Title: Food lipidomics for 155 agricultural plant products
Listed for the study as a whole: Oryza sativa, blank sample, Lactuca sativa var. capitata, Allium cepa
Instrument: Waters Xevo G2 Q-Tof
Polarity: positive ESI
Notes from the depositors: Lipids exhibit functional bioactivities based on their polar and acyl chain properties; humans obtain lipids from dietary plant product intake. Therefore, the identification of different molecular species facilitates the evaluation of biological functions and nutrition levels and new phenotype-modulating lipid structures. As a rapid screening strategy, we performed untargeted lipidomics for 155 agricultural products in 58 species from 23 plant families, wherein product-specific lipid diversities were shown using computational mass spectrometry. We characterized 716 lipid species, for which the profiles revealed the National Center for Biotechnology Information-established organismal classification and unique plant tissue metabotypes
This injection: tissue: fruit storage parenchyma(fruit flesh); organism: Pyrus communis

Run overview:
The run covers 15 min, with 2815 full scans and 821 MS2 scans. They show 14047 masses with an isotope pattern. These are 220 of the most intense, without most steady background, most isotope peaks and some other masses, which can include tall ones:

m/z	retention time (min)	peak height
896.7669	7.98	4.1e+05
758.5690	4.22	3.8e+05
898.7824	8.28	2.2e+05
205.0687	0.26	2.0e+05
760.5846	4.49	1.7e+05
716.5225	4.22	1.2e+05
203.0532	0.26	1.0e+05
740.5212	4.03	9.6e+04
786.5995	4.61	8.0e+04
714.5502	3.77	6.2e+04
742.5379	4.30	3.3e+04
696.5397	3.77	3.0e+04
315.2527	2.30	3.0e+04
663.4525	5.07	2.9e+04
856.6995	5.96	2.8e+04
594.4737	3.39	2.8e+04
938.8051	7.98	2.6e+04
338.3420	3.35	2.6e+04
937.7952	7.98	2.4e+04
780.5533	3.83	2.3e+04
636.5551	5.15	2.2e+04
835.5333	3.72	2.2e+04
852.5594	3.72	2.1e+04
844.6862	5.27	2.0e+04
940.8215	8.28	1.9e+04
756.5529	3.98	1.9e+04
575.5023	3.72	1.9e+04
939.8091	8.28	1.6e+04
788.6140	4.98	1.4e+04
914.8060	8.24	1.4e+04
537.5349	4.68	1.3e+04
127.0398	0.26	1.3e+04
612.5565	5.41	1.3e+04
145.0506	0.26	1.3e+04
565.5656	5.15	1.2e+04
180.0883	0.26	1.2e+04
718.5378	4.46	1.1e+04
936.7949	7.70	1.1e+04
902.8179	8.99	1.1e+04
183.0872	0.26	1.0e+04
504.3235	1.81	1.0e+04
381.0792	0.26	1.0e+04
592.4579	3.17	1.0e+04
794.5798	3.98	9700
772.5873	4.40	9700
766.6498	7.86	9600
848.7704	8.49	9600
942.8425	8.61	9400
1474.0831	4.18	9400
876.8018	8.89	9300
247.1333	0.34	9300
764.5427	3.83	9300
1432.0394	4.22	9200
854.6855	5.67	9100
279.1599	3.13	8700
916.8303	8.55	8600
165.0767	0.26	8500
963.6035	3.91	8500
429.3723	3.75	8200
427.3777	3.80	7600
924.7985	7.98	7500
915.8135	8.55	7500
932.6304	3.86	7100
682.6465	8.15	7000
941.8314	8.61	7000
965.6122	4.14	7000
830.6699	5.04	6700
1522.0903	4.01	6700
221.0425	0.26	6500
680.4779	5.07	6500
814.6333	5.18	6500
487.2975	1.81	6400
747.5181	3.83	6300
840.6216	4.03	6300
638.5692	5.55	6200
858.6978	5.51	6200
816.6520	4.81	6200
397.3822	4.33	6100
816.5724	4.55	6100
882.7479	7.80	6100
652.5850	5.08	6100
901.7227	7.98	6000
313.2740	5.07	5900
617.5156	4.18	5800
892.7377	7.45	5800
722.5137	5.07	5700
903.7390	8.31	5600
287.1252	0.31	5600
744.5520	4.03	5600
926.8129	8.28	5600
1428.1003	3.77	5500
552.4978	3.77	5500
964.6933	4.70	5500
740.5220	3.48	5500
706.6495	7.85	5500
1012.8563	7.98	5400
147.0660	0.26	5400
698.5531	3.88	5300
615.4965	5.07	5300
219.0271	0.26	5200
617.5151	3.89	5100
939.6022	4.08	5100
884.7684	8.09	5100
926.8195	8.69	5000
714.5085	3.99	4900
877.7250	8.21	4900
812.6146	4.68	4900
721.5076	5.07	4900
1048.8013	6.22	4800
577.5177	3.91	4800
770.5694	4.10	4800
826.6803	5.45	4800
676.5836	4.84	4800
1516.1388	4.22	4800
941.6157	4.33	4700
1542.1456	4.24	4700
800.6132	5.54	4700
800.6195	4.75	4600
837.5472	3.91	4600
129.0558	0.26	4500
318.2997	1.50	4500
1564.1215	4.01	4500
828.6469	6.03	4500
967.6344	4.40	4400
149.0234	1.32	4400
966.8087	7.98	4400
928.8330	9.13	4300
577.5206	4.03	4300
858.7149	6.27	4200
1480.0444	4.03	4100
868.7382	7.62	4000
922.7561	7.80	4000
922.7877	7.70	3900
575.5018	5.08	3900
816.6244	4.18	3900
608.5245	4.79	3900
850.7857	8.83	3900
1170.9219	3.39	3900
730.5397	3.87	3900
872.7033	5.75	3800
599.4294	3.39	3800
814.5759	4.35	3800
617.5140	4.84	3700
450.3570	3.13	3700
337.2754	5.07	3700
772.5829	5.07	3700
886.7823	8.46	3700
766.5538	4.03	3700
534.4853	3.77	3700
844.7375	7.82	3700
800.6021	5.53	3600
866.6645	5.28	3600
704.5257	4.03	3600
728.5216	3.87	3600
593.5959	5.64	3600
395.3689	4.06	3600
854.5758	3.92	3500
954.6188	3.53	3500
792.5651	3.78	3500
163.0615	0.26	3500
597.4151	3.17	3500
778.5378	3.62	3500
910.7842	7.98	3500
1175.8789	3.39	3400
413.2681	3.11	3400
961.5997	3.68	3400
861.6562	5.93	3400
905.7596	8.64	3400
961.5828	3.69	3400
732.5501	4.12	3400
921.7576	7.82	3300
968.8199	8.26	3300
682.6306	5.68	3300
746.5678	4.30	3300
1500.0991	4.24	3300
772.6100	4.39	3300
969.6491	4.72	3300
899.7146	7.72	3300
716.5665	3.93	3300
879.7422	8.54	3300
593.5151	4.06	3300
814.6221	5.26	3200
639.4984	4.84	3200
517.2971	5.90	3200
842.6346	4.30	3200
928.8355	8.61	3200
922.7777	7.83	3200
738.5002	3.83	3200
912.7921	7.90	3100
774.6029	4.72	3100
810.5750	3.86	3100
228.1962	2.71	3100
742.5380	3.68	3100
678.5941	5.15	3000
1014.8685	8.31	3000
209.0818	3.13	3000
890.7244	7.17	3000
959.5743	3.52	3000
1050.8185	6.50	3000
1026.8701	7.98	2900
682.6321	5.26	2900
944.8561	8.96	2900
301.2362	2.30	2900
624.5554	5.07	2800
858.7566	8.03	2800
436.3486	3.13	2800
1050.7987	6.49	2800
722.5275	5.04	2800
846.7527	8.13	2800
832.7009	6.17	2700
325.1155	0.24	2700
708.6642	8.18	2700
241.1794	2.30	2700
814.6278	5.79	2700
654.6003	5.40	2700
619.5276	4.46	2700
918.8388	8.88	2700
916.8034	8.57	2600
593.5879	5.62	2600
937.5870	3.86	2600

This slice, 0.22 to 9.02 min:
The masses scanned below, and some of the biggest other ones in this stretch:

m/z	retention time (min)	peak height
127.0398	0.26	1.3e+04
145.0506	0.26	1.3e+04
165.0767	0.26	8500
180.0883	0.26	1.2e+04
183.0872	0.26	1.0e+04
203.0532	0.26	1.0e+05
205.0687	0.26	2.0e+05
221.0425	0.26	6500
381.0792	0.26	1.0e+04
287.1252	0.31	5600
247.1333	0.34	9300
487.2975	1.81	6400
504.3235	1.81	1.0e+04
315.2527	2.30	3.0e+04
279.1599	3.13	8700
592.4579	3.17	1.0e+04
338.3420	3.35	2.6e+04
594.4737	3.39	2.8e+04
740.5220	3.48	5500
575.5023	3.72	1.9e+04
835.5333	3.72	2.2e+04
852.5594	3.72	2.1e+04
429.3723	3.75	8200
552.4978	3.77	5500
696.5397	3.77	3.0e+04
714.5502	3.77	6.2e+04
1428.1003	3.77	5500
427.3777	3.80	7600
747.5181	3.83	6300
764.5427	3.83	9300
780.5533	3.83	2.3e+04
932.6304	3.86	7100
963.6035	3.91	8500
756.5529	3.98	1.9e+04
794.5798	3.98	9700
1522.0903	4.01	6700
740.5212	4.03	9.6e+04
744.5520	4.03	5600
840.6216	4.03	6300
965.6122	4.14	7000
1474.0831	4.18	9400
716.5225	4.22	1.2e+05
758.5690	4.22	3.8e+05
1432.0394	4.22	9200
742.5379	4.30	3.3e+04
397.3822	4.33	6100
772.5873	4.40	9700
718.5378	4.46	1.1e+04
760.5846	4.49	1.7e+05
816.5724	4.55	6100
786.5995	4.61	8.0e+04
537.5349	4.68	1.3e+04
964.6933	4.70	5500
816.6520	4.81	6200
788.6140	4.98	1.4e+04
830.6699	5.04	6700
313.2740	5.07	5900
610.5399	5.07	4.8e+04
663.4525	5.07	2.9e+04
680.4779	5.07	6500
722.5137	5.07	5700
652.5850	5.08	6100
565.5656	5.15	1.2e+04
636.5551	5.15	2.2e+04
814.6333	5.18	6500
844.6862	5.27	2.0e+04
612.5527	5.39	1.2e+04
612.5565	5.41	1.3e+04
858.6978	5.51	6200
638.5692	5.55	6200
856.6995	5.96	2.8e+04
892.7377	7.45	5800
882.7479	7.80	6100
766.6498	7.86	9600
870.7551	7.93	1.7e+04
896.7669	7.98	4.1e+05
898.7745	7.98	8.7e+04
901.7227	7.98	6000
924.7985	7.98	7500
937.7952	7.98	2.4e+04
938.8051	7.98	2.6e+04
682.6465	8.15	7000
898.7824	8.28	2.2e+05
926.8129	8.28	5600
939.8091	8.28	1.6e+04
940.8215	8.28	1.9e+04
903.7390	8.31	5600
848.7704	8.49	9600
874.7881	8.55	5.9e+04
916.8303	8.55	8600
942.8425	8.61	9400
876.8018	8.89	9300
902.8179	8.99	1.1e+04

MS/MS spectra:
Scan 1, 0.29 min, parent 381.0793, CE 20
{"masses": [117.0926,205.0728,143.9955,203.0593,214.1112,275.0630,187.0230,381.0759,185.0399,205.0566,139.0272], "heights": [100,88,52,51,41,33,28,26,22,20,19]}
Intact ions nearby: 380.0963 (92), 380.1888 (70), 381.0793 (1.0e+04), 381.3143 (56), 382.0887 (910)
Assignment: Low-mass fragments fit 117.0926 C6H13O2+. Candidate ion formulas, none certain: C11H18N4O9P+ 0.13. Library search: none.

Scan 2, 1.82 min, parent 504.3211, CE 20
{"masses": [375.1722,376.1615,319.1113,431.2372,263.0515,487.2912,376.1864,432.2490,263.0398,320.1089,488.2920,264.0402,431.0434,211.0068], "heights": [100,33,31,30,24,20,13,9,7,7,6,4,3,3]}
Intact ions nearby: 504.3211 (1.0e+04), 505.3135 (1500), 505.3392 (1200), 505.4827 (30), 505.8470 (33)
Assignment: Ion formula probably C29H47NO4P+. Confidence 0.53.
Peak formulas, by exact mass:
m/z 264.0402 C12H11NO4P+
m/z 319.1113 C17H20O4P+
m/z 375.1722 C21H28O4P+
m/z 431.2372 C25H36O4P+ loss of C4H11N
Ranked candidates for C29H43O4P [M+NH4]+:
CC(C)(C)c1cc2c(c(C(C)(C)C)c1)OP(=O)(O)Oc1c(cc(C(C)(C)C)cc1C(C)(C)C)C2 (0.49)
not listed (0.51)

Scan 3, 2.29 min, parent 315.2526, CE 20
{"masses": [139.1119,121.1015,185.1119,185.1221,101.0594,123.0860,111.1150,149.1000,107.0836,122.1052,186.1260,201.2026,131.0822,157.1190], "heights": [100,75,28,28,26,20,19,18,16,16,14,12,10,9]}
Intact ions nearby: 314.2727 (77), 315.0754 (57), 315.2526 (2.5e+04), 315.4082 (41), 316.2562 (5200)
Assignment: [M+H]+ of C18H34O4; a weak lead is Dibutyl sebacate, CCCCOC(=O)CCCCCCCCC(=O)OCCCC or something close to it. Confidence 0.67. Class: Fatty Acyls. A better scan would help confirm this.
Peak formulas, by exact mass:
m/z 101.0594 C5H9O2+
m/z 121.1015 C9H13+
m/z 139.1119 C9H15O+
Ranked candidates for C18H34O4 [M+H]+:
Dibutyl sebacate, CCCCOC(=O)CCCCCCCCC(=O)OCCCC (0.20)
bis(2-methylpropyl) decanedioate, CC(C)COC(=O)CCCCCCCCC(=O)OCC(C)C (0.07)
10-octoxy-10-oxodecanoic acid, CCCCCCCCOC(=O)CCCCCCCCC(=O)O (0.04)
not listed (0.69)

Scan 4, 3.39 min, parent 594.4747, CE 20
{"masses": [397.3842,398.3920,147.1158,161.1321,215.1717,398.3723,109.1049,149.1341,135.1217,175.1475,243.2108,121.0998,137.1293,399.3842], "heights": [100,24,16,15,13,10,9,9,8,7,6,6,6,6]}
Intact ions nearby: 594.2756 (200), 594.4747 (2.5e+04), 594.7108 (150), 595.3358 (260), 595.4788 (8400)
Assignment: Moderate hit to Daucosterol, CCC(CCC(C)C1CCC2C3CC=C4CC(OC5OC(CO)C(O)C(O)C5O)CCC4(C)C3CCC12C)C(C)C; C35H60O6 as [M+NH4]+. The formula is firmer than the structure.
Peak formulas, by exact mass:
m/z 121.0998 C9H13+
m/z 149.1341 C11H17+
m/z 161.1321 C12H17+
m/z 175.1475 C13H19+
m/z 243.2108 C18H27+
m/z 397.3842 C29H49+
m/z 399.3842 C25H51O3+

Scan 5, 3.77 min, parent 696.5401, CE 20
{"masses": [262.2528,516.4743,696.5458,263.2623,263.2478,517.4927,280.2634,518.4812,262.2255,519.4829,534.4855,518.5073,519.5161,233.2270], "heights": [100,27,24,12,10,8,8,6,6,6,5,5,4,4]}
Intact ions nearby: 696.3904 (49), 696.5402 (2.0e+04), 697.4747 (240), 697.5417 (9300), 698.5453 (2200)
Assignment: The ion is C40H74NO8+. Confidence 1.00. Class: Sphingolipids.
Peak formulas, by exact mass:
m/z 262.2528 C18H32N+
m/z 280.2634 C18H34NO+
m/z 516.4743 C34H62NO2+
m/z 517.4927 C35H65O2+
m/z 518.4812 C30H64NO5+
m/z 519.4829 C34H63O3+
m/z 519.5161 C35H67O2+
m/z 534.4855 C34H64NO3+
m/z 696.5458 C40H74NO8+ precursor

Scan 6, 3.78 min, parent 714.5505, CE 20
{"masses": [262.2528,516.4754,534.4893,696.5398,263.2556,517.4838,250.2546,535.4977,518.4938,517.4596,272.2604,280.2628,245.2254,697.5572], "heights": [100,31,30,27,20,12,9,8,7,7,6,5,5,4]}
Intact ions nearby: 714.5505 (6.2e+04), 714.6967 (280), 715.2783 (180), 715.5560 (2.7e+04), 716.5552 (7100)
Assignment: Tentatively the lipid HexCer 34:2;O3 (C40H75NO9, [M+H]+). Confidence 0.59.
Peak formulas, by exact mass:
m/z 245.2254 C18H29+
m/z 250.2546 C17H32N+
m/z 262.2528 C18H32N+
m/z 272.2604 C16H34NO2+
m/z 280.2628 C18H34NO+
m/z 516.4754 C34H62NO2+
m/z 517.4596 C34H61O3+
m/z 517.4838 C31H65O5+
m/z 518.4938 C34H64NO2+
m/z 534.4893 C34H64NO3+
m/z 696.5398 C40H74NO8+ loss of H2O

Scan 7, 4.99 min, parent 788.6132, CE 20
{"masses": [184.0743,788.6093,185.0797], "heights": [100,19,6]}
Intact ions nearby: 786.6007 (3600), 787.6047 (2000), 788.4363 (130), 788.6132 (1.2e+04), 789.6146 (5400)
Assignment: C44H87NO8P+; most likely C44H86NO8P as [M+H]+. No structure assigned. Confidence 0.77. Class: Glycerophospholipids. A better scan would help confirm this.

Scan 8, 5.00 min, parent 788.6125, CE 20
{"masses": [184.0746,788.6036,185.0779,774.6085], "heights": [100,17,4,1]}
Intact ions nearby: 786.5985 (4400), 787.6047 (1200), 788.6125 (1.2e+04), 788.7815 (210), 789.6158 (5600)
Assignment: C44H87NO8P+; most likely C44H86NO8P as [M+H]+. No structure assigned. Confidence 0.73. Class: Glycerophospholipids.

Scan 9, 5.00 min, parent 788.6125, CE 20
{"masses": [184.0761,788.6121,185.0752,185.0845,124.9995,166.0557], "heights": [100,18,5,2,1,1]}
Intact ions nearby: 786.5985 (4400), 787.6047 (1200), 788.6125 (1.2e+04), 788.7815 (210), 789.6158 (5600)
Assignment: C44H87NO8P+; most likely C44H86NO8P as [M+H]+. No structure assigned. Confidence 0.77. Class: Glycerophospholipids. A better scan would help confirm this.
Peak formulas, by exact mass:
m/z 184.0761 C12H10NO+
m/z 788.6121 C44H87NO8P+ precursor

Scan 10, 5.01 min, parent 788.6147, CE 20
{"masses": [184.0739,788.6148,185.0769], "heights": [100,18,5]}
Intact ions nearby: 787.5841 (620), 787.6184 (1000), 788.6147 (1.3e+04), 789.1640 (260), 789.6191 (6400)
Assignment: C44H87NO8P+; most likely C44H86NO8P as [M+H]+. No structure assigned. Confidence 0.73. Class: Glycerophospholipids.

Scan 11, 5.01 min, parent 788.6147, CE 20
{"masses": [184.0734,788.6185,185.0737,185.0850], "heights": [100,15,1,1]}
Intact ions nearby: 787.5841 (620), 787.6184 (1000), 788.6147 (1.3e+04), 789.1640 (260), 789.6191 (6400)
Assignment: C44H87NO8P+; most likely C44H86NO8P as [M+H]+. No structure assigned. Confidence 0.87. Class: Glycerophospholipids.
Peak formulas, by exact mass:
m/z 184.0734 C5H15NO4P+
m/z 788.6185 C44H87NO8P+ precursor

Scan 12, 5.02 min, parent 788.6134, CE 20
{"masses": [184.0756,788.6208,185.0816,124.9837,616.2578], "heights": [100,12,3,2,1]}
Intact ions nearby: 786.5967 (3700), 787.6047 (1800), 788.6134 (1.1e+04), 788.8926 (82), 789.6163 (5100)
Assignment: C44H87NO8P+; most likely C44H86NO8P as [M+H]+. No structure assigned. Confidence 0.82. Class: Glycerophospholipids.
Peak formulas, by exact mass:
m/z 184.0756 C12H10NO+
m/z 788.6208 C44H87NO8P+ precursor

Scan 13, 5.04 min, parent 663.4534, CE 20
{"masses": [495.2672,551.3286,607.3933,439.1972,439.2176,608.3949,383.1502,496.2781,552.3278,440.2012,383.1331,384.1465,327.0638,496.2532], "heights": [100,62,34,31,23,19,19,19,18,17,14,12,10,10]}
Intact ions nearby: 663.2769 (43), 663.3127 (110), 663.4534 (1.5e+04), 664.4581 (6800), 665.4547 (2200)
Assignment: Likely Tris(2,4-di-tert-butylphenyl)phosphate, CC(C)(C)c1ccc(OP(=O)(Oc2ccc(C(C)(C)C)cc2C(C)(C)C)Oc2ccc(C(C)(C)C)cc2C(C)(C)C)c(C(C)(C)C)c1 (C42H63O4P, [M+H]+). Confidence 0.80. Class: Organic phosphoric acids and derivatives.
Peak formulas, by exact mass:
m/z 495.2672 C30H40O4P+
m/z 551.3286 C34H48O4P+
m/z 607.3933 C38H56O4P+ loss of C4H8
Ranked candidates for C42H63O4P [M+H]+:
Tris(2,4-di-tert-butylphenyl)phosphate, CC(C)(C)c1ccc(OP(=O)(Oc2ccc(C(C)(C)C)cc2C(C)(C)C)Oc2ccc(C(C)(C)C)cc2C(C)(C)C)c(C(C)(C)C)c1 (0.80)
not listed (0.20)

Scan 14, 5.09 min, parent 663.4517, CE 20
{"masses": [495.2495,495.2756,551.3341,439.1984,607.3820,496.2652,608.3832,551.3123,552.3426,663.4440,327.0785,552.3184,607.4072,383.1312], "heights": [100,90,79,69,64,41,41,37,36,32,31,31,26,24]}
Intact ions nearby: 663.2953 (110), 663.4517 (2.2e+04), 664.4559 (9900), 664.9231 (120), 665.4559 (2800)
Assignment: The ion is C42H64O4P+. A better scan would help confirm this. Some main peaks are unassigned, so the spectrum may be mixed.

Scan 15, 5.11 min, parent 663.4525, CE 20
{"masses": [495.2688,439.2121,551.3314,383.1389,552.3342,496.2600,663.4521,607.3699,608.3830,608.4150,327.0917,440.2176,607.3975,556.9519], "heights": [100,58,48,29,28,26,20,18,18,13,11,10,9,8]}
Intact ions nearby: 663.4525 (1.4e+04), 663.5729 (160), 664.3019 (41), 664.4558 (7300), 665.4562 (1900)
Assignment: Tentatively Tris(2,4-di-tert-butylphenyl)phosphate, CC(C)(C)c1ccc(OP(=O)(Oc2ccc(C(C)(C)C)cc2C(C)(C)C)Oc2ccc(C(C)(C)C)cc2C(C)(C)C)c(C(C)(C)C)c1 (C42H63O4P, [M+H]+). Confidence 0.53. Class: Organic phosphoric acids and derivatives.
Peak formulas, by exact mass:
m/z 383.1389 C22H24O4P+
m/z 495.2688 C30H40O4P+
m/z 551.3314 C34H48O4P+
m/z 607.3975 C38H56O4P+ loss of C4H8
m/z 663.4521 C42H64O4P+ precursor
Ranked candidates for C42H63O4P [M+H]+:
Tris(2,4-di-tert-butylphenyl)phosphate, CC(C)(C)c1ccc(OP(=O)(Oc2ccc(C(C)(C)C)cc2C(C)(C)C)Oc2ccc(C(C)(C)C)cc2C(C)(C)C)c(C(C)(C)C)c1 (0.53)
tris(2,5-ditert-butylphenyl) phosphate, CC(C)(C)c1ccc(C(C)(C)C)c(OP(=O)(Oc2cc(C(C)(C)C)ccc2C(C)(C)C)Oc2cc(C(C)(C)C)ccc2C(C)(C)C)c1 (0.05)
tris(2,6-ditert-butylphenyl) phosphate, CC(C)(C)c1cccc(C(C)(C)C)c1OP(=O)(Oc1c(C(C)(C)C)cccc1C(C)(C)C)Oc1c(C(C)(C)C)cccc1C(C)(C)C (0.04)
not listed (0.38)

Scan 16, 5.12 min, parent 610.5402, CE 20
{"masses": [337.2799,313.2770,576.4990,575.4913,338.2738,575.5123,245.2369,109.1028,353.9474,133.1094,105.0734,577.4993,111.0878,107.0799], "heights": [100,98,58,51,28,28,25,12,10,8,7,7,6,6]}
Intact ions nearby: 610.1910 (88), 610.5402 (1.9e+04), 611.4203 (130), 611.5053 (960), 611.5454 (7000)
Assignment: The ion is C37H72NO5+.

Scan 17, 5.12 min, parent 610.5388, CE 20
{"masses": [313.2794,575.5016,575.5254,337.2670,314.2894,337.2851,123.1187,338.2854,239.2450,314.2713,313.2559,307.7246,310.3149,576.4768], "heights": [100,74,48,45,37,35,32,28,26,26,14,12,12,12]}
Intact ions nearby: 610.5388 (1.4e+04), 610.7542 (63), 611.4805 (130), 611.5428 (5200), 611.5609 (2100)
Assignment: Ion formula probably C37H72NO5+. Confidence 0.85. Class: Glycerolipids.
Peak formulas, by exact mass:
m/z 313.2559 C22H33O+
m/z 314.2713 C18H36NO3+
m/z 575.5016 C37H67O4+ loss of H2O + NH3

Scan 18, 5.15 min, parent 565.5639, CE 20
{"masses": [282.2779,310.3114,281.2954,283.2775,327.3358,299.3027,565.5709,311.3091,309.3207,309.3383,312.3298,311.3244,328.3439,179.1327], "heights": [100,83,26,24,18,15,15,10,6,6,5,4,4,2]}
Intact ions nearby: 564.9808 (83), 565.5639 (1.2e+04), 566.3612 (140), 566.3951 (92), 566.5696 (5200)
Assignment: Likely N-[2-(hexadecanoylamino)ethyl]octadecanamide, CCCCCCCCCCCCCCCCCC(=O)NCCNC(=O)CCCCCCCCCCCCCCC or a close isomer (C36H72N2O2, [M+H]+). Confidence 0.73.
Peak formulas, by exact mass:
m/z 281.2954 C18H37N2+
m/z 282.2779 C18H36NO+
m/z 283.2775 C17H35N2O+
m/z 299.3027 C18H39N2O+
m/z 310.3114 C20H40NO+
m/z 311.3091 C19H39N2O+
m/z 327.3358 C20H43N2O+
m/z 565.5709 C36H73N2O2+ precursor

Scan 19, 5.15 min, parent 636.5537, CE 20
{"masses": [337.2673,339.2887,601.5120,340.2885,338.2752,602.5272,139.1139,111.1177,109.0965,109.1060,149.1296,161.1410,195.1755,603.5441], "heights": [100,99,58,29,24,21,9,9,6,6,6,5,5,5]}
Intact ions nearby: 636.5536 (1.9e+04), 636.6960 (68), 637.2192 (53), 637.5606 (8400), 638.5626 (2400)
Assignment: The ion is C39H74NO5+. A better scan would help confirm this.

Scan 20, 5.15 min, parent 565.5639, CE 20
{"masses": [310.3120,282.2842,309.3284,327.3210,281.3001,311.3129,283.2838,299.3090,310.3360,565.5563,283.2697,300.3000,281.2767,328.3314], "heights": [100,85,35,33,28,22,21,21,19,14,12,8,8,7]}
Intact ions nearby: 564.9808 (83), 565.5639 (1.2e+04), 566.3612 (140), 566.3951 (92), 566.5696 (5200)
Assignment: [M+H]+ of C36H72N2O2; a weak lead is N-[2-(hexadecanoylamino)ethyl]octadecanamide, CCCCCCCCCCCCCCCCCC(=O)NCCNC(=O)CCCCCCCCCCCCCCC or something close to it. A better scan would help confirm this. Confidence 0.69.
Peak formulas, by exact mass:
m/z 299.3090 C18H39N2O+
m/z 309.3284 C20H41N2+
m/z 310.3120 C20H40NO+

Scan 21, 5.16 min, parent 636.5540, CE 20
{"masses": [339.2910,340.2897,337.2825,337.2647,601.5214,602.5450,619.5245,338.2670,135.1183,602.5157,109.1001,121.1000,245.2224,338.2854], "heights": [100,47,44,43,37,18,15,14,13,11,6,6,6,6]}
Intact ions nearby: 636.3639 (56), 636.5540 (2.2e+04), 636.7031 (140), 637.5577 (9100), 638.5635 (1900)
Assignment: Ion formula probably C39H74NO5+. Confidence 0.87. Class: Glycerolipids.
Peak formulas, by exact mass:
m/z 109.1001 C8H13+
m/z 121.1000 C9H13+
m/z 135.1183 C10H15+
m/z 339.2910 C21H39O3+
m/z 601.5214 C39H69O4+ loss of H2O + NH3
m/z 602.5157 C38H68NO4+
m/z 619.5245 C39H71O5+ loss of NH3

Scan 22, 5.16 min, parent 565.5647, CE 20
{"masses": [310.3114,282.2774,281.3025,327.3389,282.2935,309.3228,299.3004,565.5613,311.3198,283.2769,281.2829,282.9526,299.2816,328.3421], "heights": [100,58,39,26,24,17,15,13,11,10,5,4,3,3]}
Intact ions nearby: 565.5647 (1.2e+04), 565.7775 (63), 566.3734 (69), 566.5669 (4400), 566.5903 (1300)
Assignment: Likely N-[2-(hexadecanoylamino)ethyl]octadecanamide, CCCCCCCCCCCCCCCCCC(=O)NCCNC(=O)CCCCCCCCCCCCCCC or a close isomer (C36H72N2O2, [M+H]+). Confidence 0.70.
Peak formulas, by exact mass:
m/z 281.2829 C19H37O+
m/z 282.2774 C18H36NO+
m/z 283.2769 C17H35N2O+
m/z 310.3114 C20H40NO+
m/z 327.3389 C20H43N2O+
m/z 565.5613 C36H73N2O2+ precursor

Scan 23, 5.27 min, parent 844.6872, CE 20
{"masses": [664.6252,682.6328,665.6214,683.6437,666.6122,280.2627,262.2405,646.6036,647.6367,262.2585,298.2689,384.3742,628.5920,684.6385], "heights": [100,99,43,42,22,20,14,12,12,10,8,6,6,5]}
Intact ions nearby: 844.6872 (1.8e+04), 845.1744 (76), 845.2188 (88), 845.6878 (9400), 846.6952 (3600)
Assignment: C48H94NO10+; most likely C48H93NO10 as [M+H]+. No structure assigned. Confidence 0.92. Class: Sphingolipids. A better scan would help confirm this.
Peak formulas, by exact mass:
m/z 262.2405 C14H32NO3+
m/z 280.2627 C18H34NO+
m/z 628.5920 C38H78NO5+
m/z 647.6367 C43H83O3+
m/z 664.6252 C42H82NO4+
m/z 665.6214 C46H81O2+
m/z 666.6122 C45H80NO2+
m/z 682.6328 C42H84NO5+

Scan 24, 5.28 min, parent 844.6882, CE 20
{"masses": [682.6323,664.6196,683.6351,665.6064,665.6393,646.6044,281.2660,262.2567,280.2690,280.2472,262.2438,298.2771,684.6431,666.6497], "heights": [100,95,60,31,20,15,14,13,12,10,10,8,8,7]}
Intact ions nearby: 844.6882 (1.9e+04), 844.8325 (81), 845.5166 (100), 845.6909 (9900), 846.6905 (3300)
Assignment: C48H94NO10+; most likely C48H93NO10 as [M+H]+. No structure assigned. Confidence 0.94.
Peak formulas, by exact mass:
m/z 298.2771 C18H36NO2+
m/z 664.6196 C42H82NO4+
m/z 665.6064 C42H81O5+
m/z 665.6393 C43H85O4+
m/z 666.6497 C46H84NO+
m/z 682.6323 C42H84NO5+
m/z 683.6351 C46H83O3+

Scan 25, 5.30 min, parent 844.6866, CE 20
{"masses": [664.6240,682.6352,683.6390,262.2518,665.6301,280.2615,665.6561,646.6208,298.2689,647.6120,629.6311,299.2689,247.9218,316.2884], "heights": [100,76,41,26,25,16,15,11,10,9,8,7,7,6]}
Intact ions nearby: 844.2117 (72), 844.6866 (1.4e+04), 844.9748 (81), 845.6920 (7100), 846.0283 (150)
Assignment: Tentatively the lipid HexCer 42:1;O4 (C48H93NO10, [M+H]+). Confidence 0.55.
Peak formulas, by exact mass:
m/z 262.2518 C18H32N+
m/z 280.2615 C18H34NO+
m/z 647.6120 C46H79O+
m/z 664.6240 C42H82NO4+
m/z 665.6561 C47H85O+
m/z 682.6352 C42H84NO5+
m/z 683.6390 C46H83O3+

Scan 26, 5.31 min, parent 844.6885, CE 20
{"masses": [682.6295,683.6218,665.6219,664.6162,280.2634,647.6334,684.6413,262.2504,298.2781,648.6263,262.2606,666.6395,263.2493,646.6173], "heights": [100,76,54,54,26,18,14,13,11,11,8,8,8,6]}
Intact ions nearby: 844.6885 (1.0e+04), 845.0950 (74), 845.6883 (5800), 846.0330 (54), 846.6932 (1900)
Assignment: C48H94NO10+; most likely C48H93NO10 as [M+H]+. No structure assigned. Confidence 0.88. Class: Sphingolipids.
Peak formulas, by exact mass:
m/z 262.2504 C18H32N+
m/z 280.2634 C18H34NO+
m/z 646.6173 C42H80NO3+
m/z 647.6334 C43H83O3+
m/z 648.6263 C42H82NO3+
m/z 665.6219 C46H81O2+
m/z 666.6395 C42H84NO4+
m/z 682.6295 C42H84NO5+
m/z 683.6218 C42H83O6+

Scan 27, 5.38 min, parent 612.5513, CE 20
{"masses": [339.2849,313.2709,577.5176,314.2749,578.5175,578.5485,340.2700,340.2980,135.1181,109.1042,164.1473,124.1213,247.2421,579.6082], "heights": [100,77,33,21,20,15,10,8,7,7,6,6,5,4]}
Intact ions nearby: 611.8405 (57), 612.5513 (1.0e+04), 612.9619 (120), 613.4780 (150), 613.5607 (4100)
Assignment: The ion is C37H74NO5+.

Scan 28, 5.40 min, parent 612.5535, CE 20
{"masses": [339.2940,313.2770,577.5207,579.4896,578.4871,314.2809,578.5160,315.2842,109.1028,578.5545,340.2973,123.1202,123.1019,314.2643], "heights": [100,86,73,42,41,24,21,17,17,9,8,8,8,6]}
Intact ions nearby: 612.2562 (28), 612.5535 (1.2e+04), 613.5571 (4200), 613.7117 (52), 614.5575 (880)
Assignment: The ion is C37H74NO5+.

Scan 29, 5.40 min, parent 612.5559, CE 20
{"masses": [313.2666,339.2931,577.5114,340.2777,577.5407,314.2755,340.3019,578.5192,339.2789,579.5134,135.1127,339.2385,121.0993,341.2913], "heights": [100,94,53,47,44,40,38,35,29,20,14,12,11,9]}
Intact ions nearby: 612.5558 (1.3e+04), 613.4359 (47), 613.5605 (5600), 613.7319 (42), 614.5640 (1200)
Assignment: The ion is C37H74NO5+. Some main peaks are unassigned, so the spectrum may be mixed.

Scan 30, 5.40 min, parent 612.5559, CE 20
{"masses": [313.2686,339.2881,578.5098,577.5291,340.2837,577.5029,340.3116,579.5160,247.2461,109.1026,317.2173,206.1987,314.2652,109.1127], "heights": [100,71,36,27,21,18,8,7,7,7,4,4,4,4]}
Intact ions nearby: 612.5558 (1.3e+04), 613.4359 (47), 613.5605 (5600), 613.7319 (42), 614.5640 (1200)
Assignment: The ion is C37H74NO5+.

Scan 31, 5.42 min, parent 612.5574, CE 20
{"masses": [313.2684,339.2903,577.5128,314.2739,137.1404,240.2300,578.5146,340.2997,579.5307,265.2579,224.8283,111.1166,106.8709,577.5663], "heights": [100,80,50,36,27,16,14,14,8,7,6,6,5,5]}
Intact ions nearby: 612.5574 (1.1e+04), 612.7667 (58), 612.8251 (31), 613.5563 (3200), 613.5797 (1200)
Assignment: The ion is C37H74NO5+. A better scan would help confirm this.

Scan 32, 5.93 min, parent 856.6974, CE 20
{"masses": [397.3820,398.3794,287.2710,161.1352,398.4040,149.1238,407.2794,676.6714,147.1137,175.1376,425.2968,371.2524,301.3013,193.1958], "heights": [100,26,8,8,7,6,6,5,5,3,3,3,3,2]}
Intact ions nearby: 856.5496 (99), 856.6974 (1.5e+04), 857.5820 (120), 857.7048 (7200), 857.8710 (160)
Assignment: Ion formula probably C53H94NO7+. Confidence 0.85. Class: Steroids and steroid derivatives.
Peak formulas, by exact mass:
m/z 287.2710 C21H35+
m/z 397.3820 C29H49+
m/z 398.3794 C28H48N+
m/z 407.2794 C24H39O5+
m/z 676.6714 C48H86N+

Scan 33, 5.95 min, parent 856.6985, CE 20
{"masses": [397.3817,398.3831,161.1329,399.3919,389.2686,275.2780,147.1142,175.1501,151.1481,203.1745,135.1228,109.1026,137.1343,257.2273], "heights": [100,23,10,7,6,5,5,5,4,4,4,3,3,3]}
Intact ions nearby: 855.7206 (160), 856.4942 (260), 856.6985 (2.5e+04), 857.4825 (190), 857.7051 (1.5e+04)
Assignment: C53H94NO7+; most likely C53H90O7 as [M+NH4]+. No structure assigned. Confidence 0.94. Class: Steroids and steroid derivatives.
Peak formulas, by exact mass:
m/z 151.1481 C11H19+
m/z 161.1329 C12H17+
m/z 175.1501 C13H19+
m/z 389.2686 C24H37O4+
m/z 397.3817 C29H49+
Ranked candidates for C53H90O7 [M+NH4]+:
CCCCCCC=CCC=CCCCCCCC(=O)OCC1OC(OC2CCC3(C)C(=CCC4C3CCC3(C)C(C(C)CCC(CC)C(C)C)CCC43)C2)C(O)C(O)C1O (0.27)
CCCCCC=CCC=CCCCCCCCC(=O)OC1C(O)C(CO)OC(OC2CCC3(C)C(=CCC4C3CCC3(C)C(C(C)CCC(CC)C(C)C)CCC43)C2)C1O (0.13)
CCCCCCC=CCC=CCCCCCCCC(=O)OCC1OC(OC2CCC3(C)C(=CCC4C3CCC3(C)C(C(C)CCC(C)C(C)C)CCC43)C2)C(O)C(O)C1O (0.05)
not listed (0.55)

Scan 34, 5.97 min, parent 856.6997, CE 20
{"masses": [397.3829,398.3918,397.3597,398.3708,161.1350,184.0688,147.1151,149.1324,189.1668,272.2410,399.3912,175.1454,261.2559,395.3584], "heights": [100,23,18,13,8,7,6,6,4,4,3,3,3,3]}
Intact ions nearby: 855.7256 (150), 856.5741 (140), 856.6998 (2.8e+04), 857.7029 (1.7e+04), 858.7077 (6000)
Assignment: Likely CCCCCC=CCC=CCCCCCCCC(=O)OCC1OC(OC2CCC3(C)C(=CCC4C3CCC3(C)C(C(C)CCC(CC)C(C)C)CCC43)C2)C(O)C(O)C1O or a close isomer (C53H90O7, [M+NH4]+). Confidence 0.76. Class: Steroids and steroid derivatives.
Peak formulas, by exact mass:
m/z 147.1151 C11H15+
m/z 149.1324 C11H17+
m/z 397.3829 C29H49+
Ranked candidates for C53H90O7 [M+NH4]+:
CCCCCC=CCC=CCCCCCCCC(=O)OCC1OC(OC2CCC3(C)C(=CCC4C3CCC3(C)C(C(C)CCC(CC)C(C)C)CCC43)C2)C(O)C(O)C1O (0.45)
CCCCCCC=CCC=CCCCCCCCC(=O)OCC1OC(OC2CCC3(C)C(=CCC4C3CCC3(C)C(C(C)CCC(C)C(C)C)CCC43)C2)C(O)C(O)C1O (0.06)
CCCCCCC=CCC=CCCCCCCC(=O)OCC1OC(OC2CCC3(C)C(=CCC4C3CCC3(C)C(C(C)CCC(CC)C(C)C)CCC43)C2)C(O)C(O)C1O (0.04)
CCCCCCCCCC=CCCCCCCCC(=O)OCC1OC(OC2CCC3(C)C(=CCC4C3CCC3(C)C(C(C)C=CC(C)C(C)C)CCC43)C2)C(O)C(O)C1O (0.04)
not listed (0.41)

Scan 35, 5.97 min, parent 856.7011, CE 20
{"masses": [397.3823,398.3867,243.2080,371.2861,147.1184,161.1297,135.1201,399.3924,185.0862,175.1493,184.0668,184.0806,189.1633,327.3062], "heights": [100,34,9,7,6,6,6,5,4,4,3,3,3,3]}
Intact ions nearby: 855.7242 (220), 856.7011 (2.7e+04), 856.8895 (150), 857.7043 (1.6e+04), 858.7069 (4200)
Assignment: [M+NH4]+ of C53H90O7; a weak lead is CCCCCCC=CCC=CCCCCCCC(=O)OCC1OC(OC2CCC3(C)C(=CCC4C3CCC3(C)C(C(C)CCC(CC)C(C)C)CCC43)C2)C(O)C(O)C1O or something close to it. Confidence 0.50. Class: Steroids and steroid derivatives.
Peak formulas, by exact mass:
m/z 147.1184 C11H15+
m/z 175.1493 C13H19+
m/z 243.2080 C18H27+
m/z 397.3823 C29H49+

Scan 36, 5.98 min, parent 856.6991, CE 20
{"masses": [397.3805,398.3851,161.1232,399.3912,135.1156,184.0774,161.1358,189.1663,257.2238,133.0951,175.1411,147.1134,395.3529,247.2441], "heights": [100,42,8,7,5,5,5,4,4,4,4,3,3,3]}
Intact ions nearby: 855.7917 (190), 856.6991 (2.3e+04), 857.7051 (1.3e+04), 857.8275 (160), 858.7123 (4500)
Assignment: C53H94NO7+; most likely C53H90O7 as [M+NH4]+. No structure assigned. Confidence 0.95. Class: Steroids and steroid derivatives.
Peak formulas, by exact mass:
m/z 135.1156 C10H15+
m/z 184.0774 C12H10NO+
m/z 257.2238 C19H29+
m/z 397.3805 C29H49+
Ranked candidates for C53H90O7 [M+NH4]+:
CCCCCCC=CCC=CCCCCCCC(=O)OCC1OC(OC2CCC3(C)C(=CCC4C3CCC3(C)C(C(C)CCC(CC)C(C)C)CCC43)C2)C(O)C(O)C1O (0.27)
CCCCCC=CCC=CCCCCCCCC(=O)OC1C(O)C(CO)OC(OC2CCC3(C)C(=CCC4C3CCC3(C)C(C(C)CCC(CC)C(C)C)CCC43)C2)C1O (0.13)
CCCCCCC=CCC=CCCCCCCCC(=O)OCC1OC(OC2CCC3(C)C(=CCC4C3CCC3(C)C(C(C)CCC(C)C(C)C)CCC43)C2)C(O)C(O)C1O (0.05)
not listed (0.55)

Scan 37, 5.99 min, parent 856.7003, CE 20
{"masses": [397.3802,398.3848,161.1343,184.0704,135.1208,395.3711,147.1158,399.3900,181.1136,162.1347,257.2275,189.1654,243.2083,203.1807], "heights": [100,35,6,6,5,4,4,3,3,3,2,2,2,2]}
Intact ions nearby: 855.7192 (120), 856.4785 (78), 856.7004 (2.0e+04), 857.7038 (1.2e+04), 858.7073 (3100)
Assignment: C53H94NO7+; most likely C53H90O7 as [M+NH4]+. No structure assigned. Confidence 0.95. Class: Steroids and steroid derivatives.
Peak formulas, by exact mass:
m/z 161.1343 C12H17+
m/z 395.3711 C29H47+
m/z 397.3802 C29H49+
Ranked candidates for C53H90O7 [M+NH4]+:
CCCCCCC=CCC=CCCCCCCC(=O)OCC1OC(OC2CCC3(C)C(=CCC4C3CCC3(C)C(C(C)CCC(CC)C(C)C)CCC43)C2)C(O)C(O)C1O (0.27)
CCCCCC=CCC=CCCCCCCCC(=O)OC1C(O)C(CO)OC(OC2CCC3(C)C(=CCC4C3CCC3(C)C(C(C)CCC(CC)C(C)C)CCC43)C2)C1O (0.13)
CCCCCCC=CCC=CCCCCCCCC(=O)OCC1OC(OC2CCC3(C)C(=CCC4C3CCC3(C)C(C(C)CCC(C)C(C)C)CCC43)C2)C(O)C(O)C1O (0.05)
not listed (0.55)

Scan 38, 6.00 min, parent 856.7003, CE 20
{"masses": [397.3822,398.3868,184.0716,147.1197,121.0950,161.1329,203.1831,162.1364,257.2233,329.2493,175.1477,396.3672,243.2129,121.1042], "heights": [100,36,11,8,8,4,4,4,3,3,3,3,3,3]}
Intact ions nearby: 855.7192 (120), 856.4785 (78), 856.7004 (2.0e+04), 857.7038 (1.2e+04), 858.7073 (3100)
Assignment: C53H94NO7+; most likely C53H90O7 as [M+NH4]+. No structure assigned. Confidence 0.95. Class: Steroids and steroid derivatives.
Peak formulas, by exact mass:
m/z 161.1329 C12H17+
m/z 397.3822 C29H49+
Ranked candidates for C53H90O7 [M+NH4]+:
CCCCCCC=CCC=CCCCCCCC(=O)OCC1OC(OC2CCC3(C)C(=CCC4C3CCC3(C)C(C(C)CCC(CC)C(C)C)CCC43)C2)C(O)C(O)C1O (0.27)
CCCCCC=CCC=CCCCCCCCC(=O)OC1C(O)C(CO)OC(OC2CCC3(C)C(=CCC4C3CCC3(C)C(C(C)CCC(CC)C(C)C)CCC43)C2)C1O (0.13)
CCCCCCC=CCC=CCCCCCCCC(=O)OCC1OC(OC2CCC3(C)C(=CCC4C3CCC3(C)C(C(C)CCC(C)C(C)C)CCC43)C2)C(O)C(O)C1O (0.05)
not listed (0.55)

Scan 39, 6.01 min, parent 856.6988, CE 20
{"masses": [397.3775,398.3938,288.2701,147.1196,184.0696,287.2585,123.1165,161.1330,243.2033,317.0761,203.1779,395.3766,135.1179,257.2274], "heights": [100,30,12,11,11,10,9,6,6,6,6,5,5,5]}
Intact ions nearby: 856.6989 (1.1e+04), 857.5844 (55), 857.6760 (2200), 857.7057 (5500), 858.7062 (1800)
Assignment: Ion formula probably C53H94NO7+. Some main peaks are unassigned, so the spectrum may be mixed.

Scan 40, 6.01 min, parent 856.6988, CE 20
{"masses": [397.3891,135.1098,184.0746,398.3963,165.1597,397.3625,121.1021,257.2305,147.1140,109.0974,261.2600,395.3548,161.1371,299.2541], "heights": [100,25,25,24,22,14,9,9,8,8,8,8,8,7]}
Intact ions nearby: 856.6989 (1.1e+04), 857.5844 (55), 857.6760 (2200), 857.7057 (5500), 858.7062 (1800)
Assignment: Ion formula probably C53H94NO7+. Confidence 0.76. Class: Steroids and steroid derivatives.
Peak formulas, by exact mass:
m/z 121.1021 C9H13+
m/z 261.2600 C19H33+
m/z 398.3963 C25H52NO2+

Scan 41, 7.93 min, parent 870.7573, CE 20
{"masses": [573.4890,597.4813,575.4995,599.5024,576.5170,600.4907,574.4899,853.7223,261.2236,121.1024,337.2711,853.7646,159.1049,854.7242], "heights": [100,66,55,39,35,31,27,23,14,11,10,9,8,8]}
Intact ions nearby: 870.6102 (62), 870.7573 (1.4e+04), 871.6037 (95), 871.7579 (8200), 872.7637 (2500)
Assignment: The ion is C55H100NO6+. Confidence 0.98. Class: Glycerolipids.
Peak formulas, by exact mass:
m/z 121.1024 C9H13+
m/z 261.2236 C18H29O+
m/z 337.2711 C21H37O3+
m/z 573.4890 C37H65O4+
m/z 575.4995 C37H67O4+
m/z 576.5170 C33H70NO6+
m/z 597.4813 C39H65O4+
m/z 599.5024 C39H67O4+
m/z 853.7223 C55H97O6+ loss of NH3

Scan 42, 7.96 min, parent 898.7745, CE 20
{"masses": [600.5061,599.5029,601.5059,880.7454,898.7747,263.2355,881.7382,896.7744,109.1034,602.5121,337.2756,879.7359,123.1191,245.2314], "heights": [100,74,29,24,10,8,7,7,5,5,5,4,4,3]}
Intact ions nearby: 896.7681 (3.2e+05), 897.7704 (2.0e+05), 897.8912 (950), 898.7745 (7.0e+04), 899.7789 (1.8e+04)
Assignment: The ion is C57H102NO6+. Confidence 0.96. Class: Glycerolipids. What was isolated is the M+2 isotope of that ion.

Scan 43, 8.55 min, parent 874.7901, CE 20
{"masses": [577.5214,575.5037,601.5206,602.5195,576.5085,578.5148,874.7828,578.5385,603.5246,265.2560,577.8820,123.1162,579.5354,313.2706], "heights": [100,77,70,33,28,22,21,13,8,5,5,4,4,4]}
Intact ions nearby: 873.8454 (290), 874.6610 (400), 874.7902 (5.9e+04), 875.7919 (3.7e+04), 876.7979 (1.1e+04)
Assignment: The ion is C55H104NO6+. Confidence 0.99. Class: Glycerolipids.
Peak formulas, by exact mass:
m/z 123.1162 C9H15+
m/z 575.5037 C37H67O4+
m/z 577.5214 C37H69O4+
m/z 578.5148 C36H68NO4+
m/z 579.5354 C37H71O4+
m/z 601.5206 C39H69O4+
m/z 602.5195 C38H68NO4+
m/z 874.7828 C55H104NO6+ precursor

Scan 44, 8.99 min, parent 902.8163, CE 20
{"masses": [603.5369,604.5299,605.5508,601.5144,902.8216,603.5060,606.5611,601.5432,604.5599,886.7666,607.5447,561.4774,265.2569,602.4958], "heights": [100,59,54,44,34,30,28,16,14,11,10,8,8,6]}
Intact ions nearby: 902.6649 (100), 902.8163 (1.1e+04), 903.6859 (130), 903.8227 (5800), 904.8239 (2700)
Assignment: The ion is C57H108NO6+. Confidence 0.99.
Peak formulas, by exact mass:
m/z 601.5144 C39H69O4+
m/z 601.5432 C36H73O6+
m/z 603.5369 C39H71O4+
m/z 604.5299 C38H70NO4+
m/z 604.5599 C39H74NO3+
m/z 605.5508 C39H73O4+
m/z 902.8216 C57H108NO6+ precursor

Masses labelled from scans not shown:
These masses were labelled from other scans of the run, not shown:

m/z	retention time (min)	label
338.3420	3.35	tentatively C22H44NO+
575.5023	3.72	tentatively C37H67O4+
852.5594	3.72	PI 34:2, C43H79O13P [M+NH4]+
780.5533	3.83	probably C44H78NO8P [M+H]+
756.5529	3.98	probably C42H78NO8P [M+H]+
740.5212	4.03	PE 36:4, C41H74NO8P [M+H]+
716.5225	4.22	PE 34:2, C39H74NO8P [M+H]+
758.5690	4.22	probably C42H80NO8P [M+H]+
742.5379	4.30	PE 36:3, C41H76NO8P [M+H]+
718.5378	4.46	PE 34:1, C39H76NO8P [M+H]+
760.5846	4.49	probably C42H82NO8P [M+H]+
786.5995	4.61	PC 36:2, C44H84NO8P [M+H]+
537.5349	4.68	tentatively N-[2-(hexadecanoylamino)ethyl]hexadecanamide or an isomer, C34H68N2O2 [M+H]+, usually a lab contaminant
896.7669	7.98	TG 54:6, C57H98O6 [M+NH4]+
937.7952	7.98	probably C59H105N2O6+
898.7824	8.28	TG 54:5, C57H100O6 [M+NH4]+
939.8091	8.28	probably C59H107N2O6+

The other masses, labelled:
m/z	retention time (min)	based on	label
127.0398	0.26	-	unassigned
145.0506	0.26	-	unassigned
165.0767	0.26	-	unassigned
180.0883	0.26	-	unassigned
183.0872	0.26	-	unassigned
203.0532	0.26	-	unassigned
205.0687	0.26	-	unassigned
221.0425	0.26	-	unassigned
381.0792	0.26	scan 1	unassigned
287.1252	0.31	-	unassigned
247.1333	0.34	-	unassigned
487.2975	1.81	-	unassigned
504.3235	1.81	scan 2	tentatively C29H47NO4P+
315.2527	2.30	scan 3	tentatively Dibutyl sebacate or an isomer, C18H34O4 [M+H]+, usually a lab contaminant
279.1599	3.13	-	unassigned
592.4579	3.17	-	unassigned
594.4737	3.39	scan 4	tentatively Daucosterol or an isomer, C35H60O6 [M+NH4]+
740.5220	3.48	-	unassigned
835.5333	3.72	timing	probably [M+H]+ of the molecule that gives 852.5594 (PI 34:2)
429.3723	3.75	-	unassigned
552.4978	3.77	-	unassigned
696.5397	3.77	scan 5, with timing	probably [M+H-H2O]+ of the molecule that gives 714.5502 (tentatively HexCer 34:2;O3)
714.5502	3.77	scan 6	tentatively HexCer 34:2;O3, C40H75NO9 [M+H]+
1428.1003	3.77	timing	probably [2M+H]+ of the molecule that gives 714.5502 (tentatively HexCer 34:2;O3)
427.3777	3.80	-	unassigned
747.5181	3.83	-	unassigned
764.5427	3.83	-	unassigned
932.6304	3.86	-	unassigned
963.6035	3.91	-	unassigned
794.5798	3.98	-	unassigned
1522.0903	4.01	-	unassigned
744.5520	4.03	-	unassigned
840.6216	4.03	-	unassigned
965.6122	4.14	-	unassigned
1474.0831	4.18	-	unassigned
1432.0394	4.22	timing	probably [2M+H]+ of the molecule that gives 716.5225 (PE 34:2)
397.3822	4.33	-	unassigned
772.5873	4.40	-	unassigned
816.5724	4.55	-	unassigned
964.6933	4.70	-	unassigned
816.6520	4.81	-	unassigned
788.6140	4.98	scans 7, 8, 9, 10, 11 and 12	probably C44H86NO8P [M+H]+
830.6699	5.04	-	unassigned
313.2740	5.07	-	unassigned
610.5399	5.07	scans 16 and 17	probably C37H72NO5+
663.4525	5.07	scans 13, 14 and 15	likely Tris(2,4-di-tert-butylphenyl)phosphate, C42H63O4P [M+H]+, usually a lab contaminant
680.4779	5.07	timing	probably [M+NH4]+ of the molecule that gives 663.4525 (likely Tris(2,4-di-tert-butylphenyl)phosphate), usually a lab contaminant
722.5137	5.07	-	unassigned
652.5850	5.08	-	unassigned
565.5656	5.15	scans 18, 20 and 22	likely N-[2-(hexadecanoylamino)ethyl]octadecanamide or an isomer, C36H72N2O2 [M+H]+, usually a lab contaminant
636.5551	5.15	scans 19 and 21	probably C39H74NO5+
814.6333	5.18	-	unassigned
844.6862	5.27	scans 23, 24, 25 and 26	tentatively HexCer 42:1;O4, C48H93NO10 [M+H]+
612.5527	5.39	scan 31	probably C37H74NO5+
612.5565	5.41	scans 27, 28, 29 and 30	probably C37H74NO5+
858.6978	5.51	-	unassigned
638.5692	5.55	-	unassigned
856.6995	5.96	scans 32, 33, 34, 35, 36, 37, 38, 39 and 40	likely CCCCCC=CCC=CCCCCCCCC(=O)OCC1OC(OC2CCC3(C)C(=CCC4C3CCC3(C)C(C(C)CCC(CC)C(C)C)CCC43)C2)C(O)C(O)C1O or an isomer, C53H90O7 [M+NH4]+
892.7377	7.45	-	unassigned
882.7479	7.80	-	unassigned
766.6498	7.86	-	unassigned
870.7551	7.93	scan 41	C55H100NO6+
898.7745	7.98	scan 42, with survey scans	probably an isotope peak of 896.7669
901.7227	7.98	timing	probably [M+Na]+ of the molecule that gives 896.7669 (TG 54:6)
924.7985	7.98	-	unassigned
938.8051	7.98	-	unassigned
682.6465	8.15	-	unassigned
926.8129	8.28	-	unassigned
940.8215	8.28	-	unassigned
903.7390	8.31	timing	probably [M+Na]+ of the molecule that gives 898.7824 (TG 54:5)
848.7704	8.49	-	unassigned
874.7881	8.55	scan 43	C55H104NO6+
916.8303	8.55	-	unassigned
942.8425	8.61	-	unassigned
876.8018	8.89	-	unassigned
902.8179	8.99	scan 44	C57H108NO6+

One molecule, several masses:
- At 3.72 min, 2 masses probably come from one molecule, PI 34:2 (C43H79O13P): 852.5594 [M+NH4]+ and 835.5333 [M+H]+.
- At 3.77 min, 3 masses probably come from one molecule, tentatively HexCer 34:2;O3 (C40H75NO9): 714.5502 [M+H]+, 696.5397 [M+H-H2O]+ and 1428.1003 [2M+H]+.
- At 4.22 min, 2 masses probably come from one molecule, PE 34:2 (C39H74NO8P): 716.5225 [M+H]+ and 1432.0394 [2M+H]+.
- At 5.07 min, 2 masses probably come from one molecule, likely Tris(2,4-di-tert-butylphenyl)phosphate (C42H63O4P), usually a lab contaminant: 663.4525 [M+H]+ and 680.4779 [M+NH4]+.
- At 7.98 min, 2 masses probably come from one molecule, TG 54:6 (C57H98O6): 896.7669 [M+NH4]+ and 901.7227 [M+Na]+.
- At 8.28 min, 2 masses probably come from one molecule, TG 54:5 (C57H100O6): 898.7824 [M+NH4]+ and 903.7390 [M+Na]+.